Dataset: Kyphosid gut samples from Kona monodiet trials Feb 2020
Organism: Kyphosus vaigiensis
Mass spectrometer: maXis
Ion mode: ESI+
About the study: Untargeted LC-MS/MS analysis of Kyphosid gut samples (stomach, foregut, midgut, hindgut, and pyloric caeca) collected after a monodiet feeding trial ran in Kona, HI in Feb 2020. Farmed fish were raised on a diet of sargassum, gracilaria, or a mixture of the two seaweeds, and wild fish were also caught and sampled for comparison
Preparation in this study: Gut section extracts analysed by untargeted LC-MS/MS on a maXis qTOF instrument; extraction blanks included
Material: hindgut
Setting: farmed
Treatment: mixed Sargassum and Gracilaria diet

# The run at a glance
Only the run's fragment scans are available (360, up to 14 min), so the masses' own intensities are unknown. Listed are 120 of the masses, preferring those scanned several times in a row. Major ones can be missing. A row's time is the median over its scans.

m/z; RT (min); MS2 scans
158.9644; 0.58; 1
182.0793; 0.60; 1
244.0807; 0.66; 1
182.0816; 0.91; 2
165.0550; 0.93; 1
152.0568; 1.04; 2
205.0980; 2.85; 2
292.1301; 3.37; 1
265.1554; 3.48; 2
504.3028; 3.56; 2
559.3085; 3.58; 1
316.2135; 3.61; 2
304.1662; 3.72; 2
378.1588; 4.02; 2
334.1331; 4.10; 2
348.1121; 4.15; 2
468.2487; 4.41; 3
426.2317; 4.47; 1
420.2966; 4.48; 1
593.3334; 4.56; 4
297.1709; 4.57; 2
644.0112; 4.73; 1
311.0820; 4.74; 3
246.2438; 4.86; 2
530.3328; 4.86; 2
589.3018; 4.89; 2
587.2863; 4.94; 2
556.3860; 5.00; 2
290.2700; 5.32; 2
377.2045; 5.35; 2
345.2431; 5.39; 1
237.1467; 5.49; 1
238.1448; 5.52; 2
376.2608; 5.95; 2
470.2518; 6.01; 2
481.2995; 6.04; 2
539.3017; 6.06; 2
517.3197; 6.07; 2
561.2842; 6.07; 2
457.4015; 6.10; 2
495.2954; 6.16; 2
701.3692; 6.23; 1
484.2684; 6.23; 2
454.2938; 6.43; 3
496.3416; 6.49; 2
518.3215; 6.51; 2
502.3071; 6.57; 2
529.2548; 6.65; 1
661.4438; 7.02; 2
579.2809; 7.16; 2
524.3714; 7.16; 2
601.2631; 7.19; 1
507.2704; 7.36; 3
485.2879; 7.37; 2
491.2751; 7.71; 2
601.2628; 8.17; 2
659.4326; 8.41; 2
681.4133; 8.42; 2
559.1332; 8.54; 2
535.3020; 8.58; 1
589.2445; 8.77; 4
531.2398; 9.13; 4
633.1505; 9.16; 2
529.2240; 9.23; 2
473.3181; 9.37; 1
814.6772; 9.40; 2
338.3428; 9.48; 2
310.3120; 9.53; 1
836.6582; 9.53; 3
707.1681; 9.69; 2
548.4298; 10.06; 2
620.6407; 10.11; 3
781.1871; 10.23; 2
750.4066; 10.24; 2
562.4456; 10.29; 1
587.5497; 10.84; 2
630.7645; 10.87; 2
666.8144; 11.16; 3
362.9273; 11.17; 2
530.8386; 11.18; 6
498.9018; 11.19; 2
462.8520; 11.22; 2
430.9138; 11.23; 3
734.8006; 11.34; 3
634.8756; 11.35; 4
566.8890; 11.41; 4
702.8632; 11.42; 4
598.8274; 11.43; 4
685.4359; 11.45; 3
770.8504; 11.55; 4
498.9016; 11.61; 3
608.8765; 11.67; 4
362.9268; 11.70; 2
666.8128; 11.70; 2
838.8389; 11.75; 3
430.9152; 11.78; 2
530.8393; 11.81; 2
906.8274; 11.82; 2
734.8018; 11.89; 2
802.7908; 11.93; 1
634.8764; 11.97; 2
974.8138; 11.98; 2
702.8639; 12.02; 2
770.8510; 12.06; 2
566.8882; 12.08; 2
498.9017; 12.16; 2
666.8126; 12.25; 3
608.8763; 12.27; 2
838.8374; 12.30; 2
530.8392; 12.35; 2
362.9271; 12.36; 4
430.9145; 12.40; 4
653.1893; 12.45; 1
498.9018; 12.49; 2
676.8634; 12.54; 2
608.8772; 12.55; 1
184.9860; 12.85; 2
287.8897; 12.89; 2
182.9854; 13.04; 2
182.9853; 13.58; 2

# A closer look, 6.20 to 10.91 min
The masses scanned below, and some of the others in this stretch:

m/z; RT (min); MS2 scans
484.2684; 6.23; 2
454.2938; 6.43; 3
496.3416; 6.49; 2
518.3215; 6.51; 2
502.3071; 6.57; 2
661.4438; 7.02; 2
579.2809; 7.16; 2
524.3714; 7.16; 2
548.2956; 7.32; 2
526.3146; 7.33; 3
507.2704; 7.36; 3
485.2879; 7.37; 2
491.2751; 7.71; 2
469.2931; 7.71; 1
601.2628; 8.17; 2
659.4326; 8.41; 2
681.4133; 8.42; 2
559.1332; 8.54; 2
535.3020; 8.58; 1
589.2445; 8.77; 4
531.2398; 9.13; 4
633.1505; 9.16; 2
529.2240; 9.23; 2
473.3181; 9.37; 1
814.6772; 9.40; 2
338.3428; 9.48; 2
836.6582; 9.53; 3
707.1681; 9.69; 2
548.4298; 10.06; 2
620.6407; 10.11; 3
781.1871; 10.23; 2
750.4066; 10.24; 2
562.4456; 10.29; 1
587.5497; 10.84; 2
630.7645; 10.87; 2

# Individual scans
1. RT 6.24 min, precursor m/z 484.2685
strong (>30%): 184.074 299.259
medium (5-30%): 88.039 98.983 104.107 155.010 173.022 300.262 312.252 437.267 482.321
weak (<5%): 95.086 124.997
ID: Tentatively the lipid LPS 15:0 (C21H42NO9P, [M+H]+). Confidence 0.60.
Annotated peaks: 88.039 = C3H6NO2+; 104.107 = C5H14NO+; 155.010 = C3H8O5P+; 184.074 = C5H15NO4P+; 299.259 = C18H35O3+; 312.252 = C18H34NO3+

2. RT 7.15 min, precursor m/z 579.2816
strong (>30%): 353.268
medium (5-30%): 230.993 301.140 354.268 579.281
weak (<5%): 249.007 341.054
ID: Likely the lipid SQMG 16:0 (C25H48O11S, [M+Na]+). Confidence 0.74.
Annotated peaks: 249.007 = C8H9O7S+; 341.054 = C11H17O10S+; 353.268 = C21H37O4+; 579.281 = precursor

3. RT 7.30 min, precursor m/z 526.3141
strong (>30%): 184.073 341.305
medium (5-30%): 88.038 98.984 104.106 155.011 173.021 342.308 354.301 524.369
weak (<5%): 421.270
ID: Tentatively the lipid LPS 18:0 (C24H48NO9P, [M+H]+). Confidence 0.57.
Annotated peaks: 98.984 = H4O4P+; 173.021 = C3H10O6P+; 184.073 = C5H15NO4P+; 341.305 = C21H41O3+; 354.301 = C21H40NO3+; 421.270 = C21H42O6P+

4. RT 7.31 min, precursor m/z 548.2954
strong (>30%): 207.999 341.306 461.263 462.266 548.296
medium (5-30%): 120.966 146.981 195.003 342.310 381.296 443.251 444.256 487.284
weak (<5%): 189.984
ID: Appears at about the same time as scan 3, and together they fit one molecule, C24H48NO9P, as [M+H]+ there and [M+Na]+ here. Tentatively the lipid LPS 18:0 (C24H48NO9P, [M+Na]+). Confidence 0.60.
Annotated peaks: 146.981 = C2H5NaO4P+; 195.003 = C3H9NaO6P+; 341.306 = C21H41O3+; 381.296 = C21H42NaO4+; 548.296 = precursor

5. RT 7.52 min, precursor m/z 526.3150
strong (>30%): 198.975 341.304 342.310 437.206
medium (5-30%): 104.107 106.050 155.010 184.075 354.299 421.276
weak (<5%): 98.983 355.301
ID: Tentatively the lipid LPS 18:0 (C24H48NO9P, [M+H]+). Confidence 0.52.
Annotated peaks: 104.107 = C5H14NO+; 106.050 = C3H8NO3+; 155.010 = C3H8O5P+; 184.075 = C12H10NO+; 341.304 = C21H41O3+; 354.299 = C21H40NO3+

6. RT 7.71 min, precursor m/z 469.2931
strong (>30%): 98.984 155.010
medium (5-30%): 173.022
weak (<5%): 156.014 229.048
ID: Tentatively the lipid LPG O-16:1 (C22H45O8P, [M+H]+). Confidence 0.69.
Annotated peaks: 98.984 = H4O4P+; 155.010 = C3H8O5P+; 173.022 = C3H10O6P+; 229.048 = C6H14O7P+

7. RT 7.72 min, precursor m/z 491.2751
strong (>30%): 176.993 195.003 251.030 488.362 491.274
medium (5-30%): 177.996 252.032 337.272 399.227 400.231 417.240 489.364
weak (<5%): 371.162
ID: Appears at about the same time as scan 6, and the two masses fit one molecule, C22H45O8P, as [M+H]+ there and [M+Na]+ here. So this ion is probably C22H45NaO8P+.
Annotated peaks: 176.993 = C3H7NaO5P+; 195.003 = C3H9NaO6P+; 417.240 = C21H38O6P+; 491.274 = precursor

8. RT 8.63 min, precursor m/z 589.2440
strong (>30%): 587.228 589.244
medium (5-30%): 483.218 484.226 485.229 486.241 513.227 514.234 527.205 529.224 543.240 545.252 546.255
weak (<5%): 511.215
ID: Ion formula probably C35H33N4O5+.

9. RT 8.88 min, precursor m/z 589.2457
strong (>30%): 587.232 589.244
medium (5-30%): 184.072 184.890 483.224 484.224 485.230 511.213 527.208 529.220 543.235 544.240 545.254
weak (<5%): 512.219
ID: Ion formula probably C35H33N4O5+.

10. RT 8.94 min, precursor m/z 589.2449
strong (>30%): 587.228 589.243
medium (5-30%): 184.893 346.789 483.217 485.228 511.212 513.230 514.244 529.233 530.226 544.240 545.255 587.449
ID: Ion formula probably C35H33N4O5+. This scan alone may not settle the call.

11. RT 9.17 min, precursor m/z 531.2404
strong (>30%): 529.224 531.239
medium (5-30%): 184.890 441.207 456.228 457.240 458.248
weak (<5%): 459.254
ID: Ranked ion formulas (unconfirmed): C28H34F3N4OS+ 0.15.

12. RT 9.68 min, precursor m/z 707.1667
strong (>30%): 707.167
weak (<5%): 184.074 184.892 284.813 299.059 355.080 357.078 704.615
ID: Likely siloxane background ion. This scan alone may not settle the call. Confidence 0.83.

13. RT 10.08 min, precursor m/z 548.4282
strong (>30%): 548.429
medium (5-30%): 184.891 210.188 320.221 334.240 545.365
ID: Ion formula probably C31H59NNaO5+. Another ion of the same compound would help confirm this.

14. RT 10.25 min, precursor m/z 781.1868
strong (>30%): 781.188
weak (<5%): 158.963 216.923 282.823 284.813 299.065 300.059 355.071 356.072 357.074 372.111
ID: Likely siloxane background ion. This scan alone may not settle the call. Confidence 0.93.

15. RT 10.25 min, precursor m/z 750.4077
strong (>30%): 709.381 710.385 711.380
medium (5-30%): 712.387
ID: Ranked ion formulas (unconfirmed): C39H60NO13+ 0.37.

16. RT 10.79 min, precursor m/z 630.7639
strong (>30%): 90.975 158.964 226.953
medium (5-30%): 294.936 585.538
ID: Likely inorganic or metal-containing ion. Confidence 0.80.

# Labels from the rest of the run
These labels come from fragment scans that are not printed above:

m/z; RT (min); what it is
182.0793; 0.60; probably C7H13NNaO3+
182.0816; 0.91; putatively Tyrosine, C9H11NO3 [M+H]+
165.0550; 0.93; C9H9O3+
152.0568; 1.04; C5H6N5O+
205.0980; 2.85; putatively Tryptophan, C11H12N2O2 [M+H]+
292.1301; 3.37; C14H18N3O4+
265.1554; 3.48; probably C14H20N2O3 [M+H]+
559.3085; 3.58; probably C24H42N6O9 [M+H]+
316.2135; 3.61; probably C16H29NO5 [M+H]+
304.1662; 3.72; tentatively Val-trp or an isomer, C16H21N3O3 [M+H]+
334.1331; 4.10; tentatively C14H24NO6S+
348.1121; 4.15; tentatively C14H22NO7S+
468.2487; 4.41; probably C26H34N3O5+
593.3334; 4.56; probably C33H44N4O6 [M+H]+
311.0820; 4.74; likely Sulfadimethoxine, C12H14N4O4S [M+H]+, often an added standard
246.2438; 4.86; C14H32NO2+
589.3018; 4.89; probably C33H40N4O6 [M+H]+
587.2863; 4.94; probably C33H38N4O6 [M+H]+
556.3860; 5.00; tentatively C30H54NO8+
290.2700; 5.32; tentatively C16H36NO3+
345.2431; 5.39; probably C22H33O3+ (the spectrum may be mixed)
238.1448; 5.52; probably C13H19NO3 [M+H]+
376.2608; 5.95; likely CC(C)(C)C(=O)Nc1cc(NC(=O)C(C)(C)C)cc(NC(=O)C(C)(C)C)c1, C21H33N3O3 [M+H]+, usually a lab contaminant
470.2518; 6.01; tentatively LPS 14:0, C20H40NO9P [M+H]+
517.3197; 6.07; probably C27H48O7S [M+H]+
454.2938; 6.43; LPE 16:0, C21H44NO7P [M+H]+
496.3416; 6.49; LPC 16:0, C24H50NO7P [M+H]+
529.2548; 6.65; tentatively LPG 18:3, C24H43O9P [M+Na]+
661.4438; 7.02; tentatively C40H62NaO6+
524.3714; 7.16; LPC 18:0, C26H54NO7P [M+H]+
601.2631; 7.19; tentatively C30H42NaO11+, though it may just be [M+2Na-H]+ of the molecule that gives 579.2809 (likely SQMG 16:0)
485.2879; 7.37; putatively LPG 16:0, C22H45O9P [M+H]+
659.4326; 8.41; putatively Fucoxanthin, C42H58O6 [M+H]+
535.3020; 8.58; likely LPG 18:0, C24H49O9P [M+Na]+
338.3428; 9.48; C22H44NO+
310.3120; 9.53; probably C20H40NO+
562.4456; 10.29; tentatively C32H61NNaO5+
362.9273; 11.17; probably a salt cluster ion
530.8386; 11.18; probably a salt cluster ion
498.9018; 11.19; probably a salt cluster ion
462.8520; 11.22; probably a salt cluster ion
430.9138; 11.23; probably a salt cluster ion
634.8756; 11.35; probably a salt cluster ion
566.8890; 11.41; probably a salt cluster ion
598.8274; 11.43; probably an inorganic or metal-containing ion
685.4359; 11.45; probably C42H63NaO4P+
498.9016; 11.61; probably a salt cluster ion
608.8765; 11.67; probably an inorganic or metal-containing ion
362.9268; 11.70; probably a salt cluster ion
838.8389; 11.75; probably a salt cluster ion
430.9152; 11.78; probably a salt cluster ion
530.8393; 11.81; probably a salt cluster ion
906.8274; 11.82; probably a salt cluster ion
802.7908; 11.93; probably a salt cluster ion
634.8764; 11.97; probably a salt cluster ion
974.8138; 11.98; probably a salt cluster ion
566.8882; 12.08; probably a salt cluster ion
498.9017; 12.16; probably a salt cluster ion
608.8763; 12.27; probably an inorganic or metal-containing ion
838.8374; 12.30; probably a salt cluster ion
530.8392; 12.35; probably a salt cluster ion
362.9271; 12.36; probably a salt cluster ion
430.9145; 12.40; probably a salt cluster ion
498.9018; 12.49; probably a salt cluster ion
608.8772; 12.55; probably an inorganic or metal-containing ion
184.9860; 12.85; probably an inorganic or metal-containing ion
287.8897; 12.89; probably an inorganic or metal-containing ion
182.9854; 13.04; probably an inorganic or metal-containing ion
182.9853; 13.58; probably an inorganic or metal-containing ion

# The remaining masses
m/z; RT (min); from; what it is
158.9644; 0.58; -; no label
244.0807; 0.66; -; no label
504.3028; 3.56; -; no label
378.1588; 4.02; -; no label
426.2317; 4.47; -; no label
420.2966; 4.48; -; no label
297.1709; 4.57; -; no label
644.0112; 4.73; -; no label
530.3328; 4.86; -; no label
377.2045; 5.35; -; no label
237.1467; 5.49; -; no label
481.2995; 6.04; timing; probably [M+H-2H2O]+ of the molecule that gives 517.3197 (C27H48O7S)
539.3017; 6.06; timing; probably [M+Na]+ of the molecule that gives 517.3197 (C27H48O7S)
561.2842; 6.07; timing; probably [M+2Na-H]+ of the molecule that gives 517.3197 (C27H48O7S)
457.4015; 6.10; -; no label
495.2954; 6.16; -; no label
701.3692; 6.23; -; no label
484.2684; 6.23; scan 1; tentatively LPS 15:0, C21H42NO9P [M+H]+
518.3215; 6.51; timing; probably [M+Na]+ of the molecule that gives 496.3416 (LPC 16:0)
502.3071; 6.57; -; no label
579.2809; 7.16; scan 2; likely SQMG 16:0, C25H48O11S [M+Na]+
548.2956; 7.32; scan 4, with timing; probably [M+Na]+ of the molecule that gives 526.3146 (tentatively LPS 18:0)
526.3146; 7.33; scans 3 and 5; tentatively LPS 18:0, C24H48NO9P [M+H]+
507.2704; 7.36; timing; probably [M+Na]+ of the molecule that gives 485.2879 (putatively LPG 16:0)
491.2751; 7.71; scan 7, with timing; probably [M+Na]+ of the molecule that gives 469.2931 (tentatively LPG O-16:1)
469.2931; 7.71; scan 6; tentatively LPG O-16:1, C22H45O8P [M+H]+
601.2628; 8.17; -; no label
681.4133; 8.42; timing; probably [M+Na]+ of the molecule that gives 659.4326 (putatively Fucoxanthin)
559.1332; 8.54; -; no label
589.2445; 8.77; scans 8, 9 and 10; tentatively C35H33N4O5+
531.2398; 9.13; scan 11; no label
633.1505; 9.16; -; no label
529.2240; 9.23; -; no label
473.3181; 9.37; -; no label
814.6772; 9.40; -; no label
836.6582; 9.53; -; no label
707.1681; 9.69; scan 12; probably a siloxane background ion
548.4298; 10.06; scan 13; tentatively C31H59NNaO5+
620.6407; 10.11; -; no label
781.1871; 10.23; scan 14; probably a siloxane background ion
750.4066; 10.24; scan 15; no label
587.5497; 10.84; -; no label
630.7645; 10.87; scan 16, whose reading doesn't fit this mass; no label
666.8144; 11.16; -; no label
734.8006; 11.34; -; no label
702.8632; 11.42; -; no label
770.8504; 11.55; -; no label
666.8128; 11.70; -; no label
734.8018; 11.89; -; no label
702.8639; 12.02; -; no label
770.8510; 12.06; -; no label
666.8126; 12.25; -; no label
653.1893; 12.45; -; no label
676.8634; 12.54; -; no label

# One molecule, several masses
- At 6.07 min, 4 masses probably come from one molecule, C27H48O7S: 517.3197 [M+H]+, 539.3017 [M+Na]+, 481.2995 [M+H-2H2O]+ and 561.2842 [M+2Na-H]+.
- At 6.49 min, 2 masses probably come from one molecule, LPC 16:0 (C24H50NO7P): 496.3416 [M+H]+ and 518.3215 [M+Na]+.
- At 7.33 min, 2 masses probably come from one molecule, tentatively LPS 18:0 (C24H48NO9P): 526.3146 [M+H]+ and 548.2956 [M+Na]+.
- At 7.37 min, 2 masses probably come from one molecule, putatively LPG 16:0 (C22H45O9P): 485.2879 [M+H]+ and 507.2704 [M+Na]+.
- At 7.71 min, 2 masses probably come from one molecule, tentatively LPG O-16:1 (C22H45O8P): 469.2931 [M+H]+ and 491.2751 [M+Na]+.
- At 8.41 min, 2 masses probably come from one molecule, putatively Fucoxanthin (C42H58O6): 659.4326 [M+H]+ and 681.4133 [M+Na]+.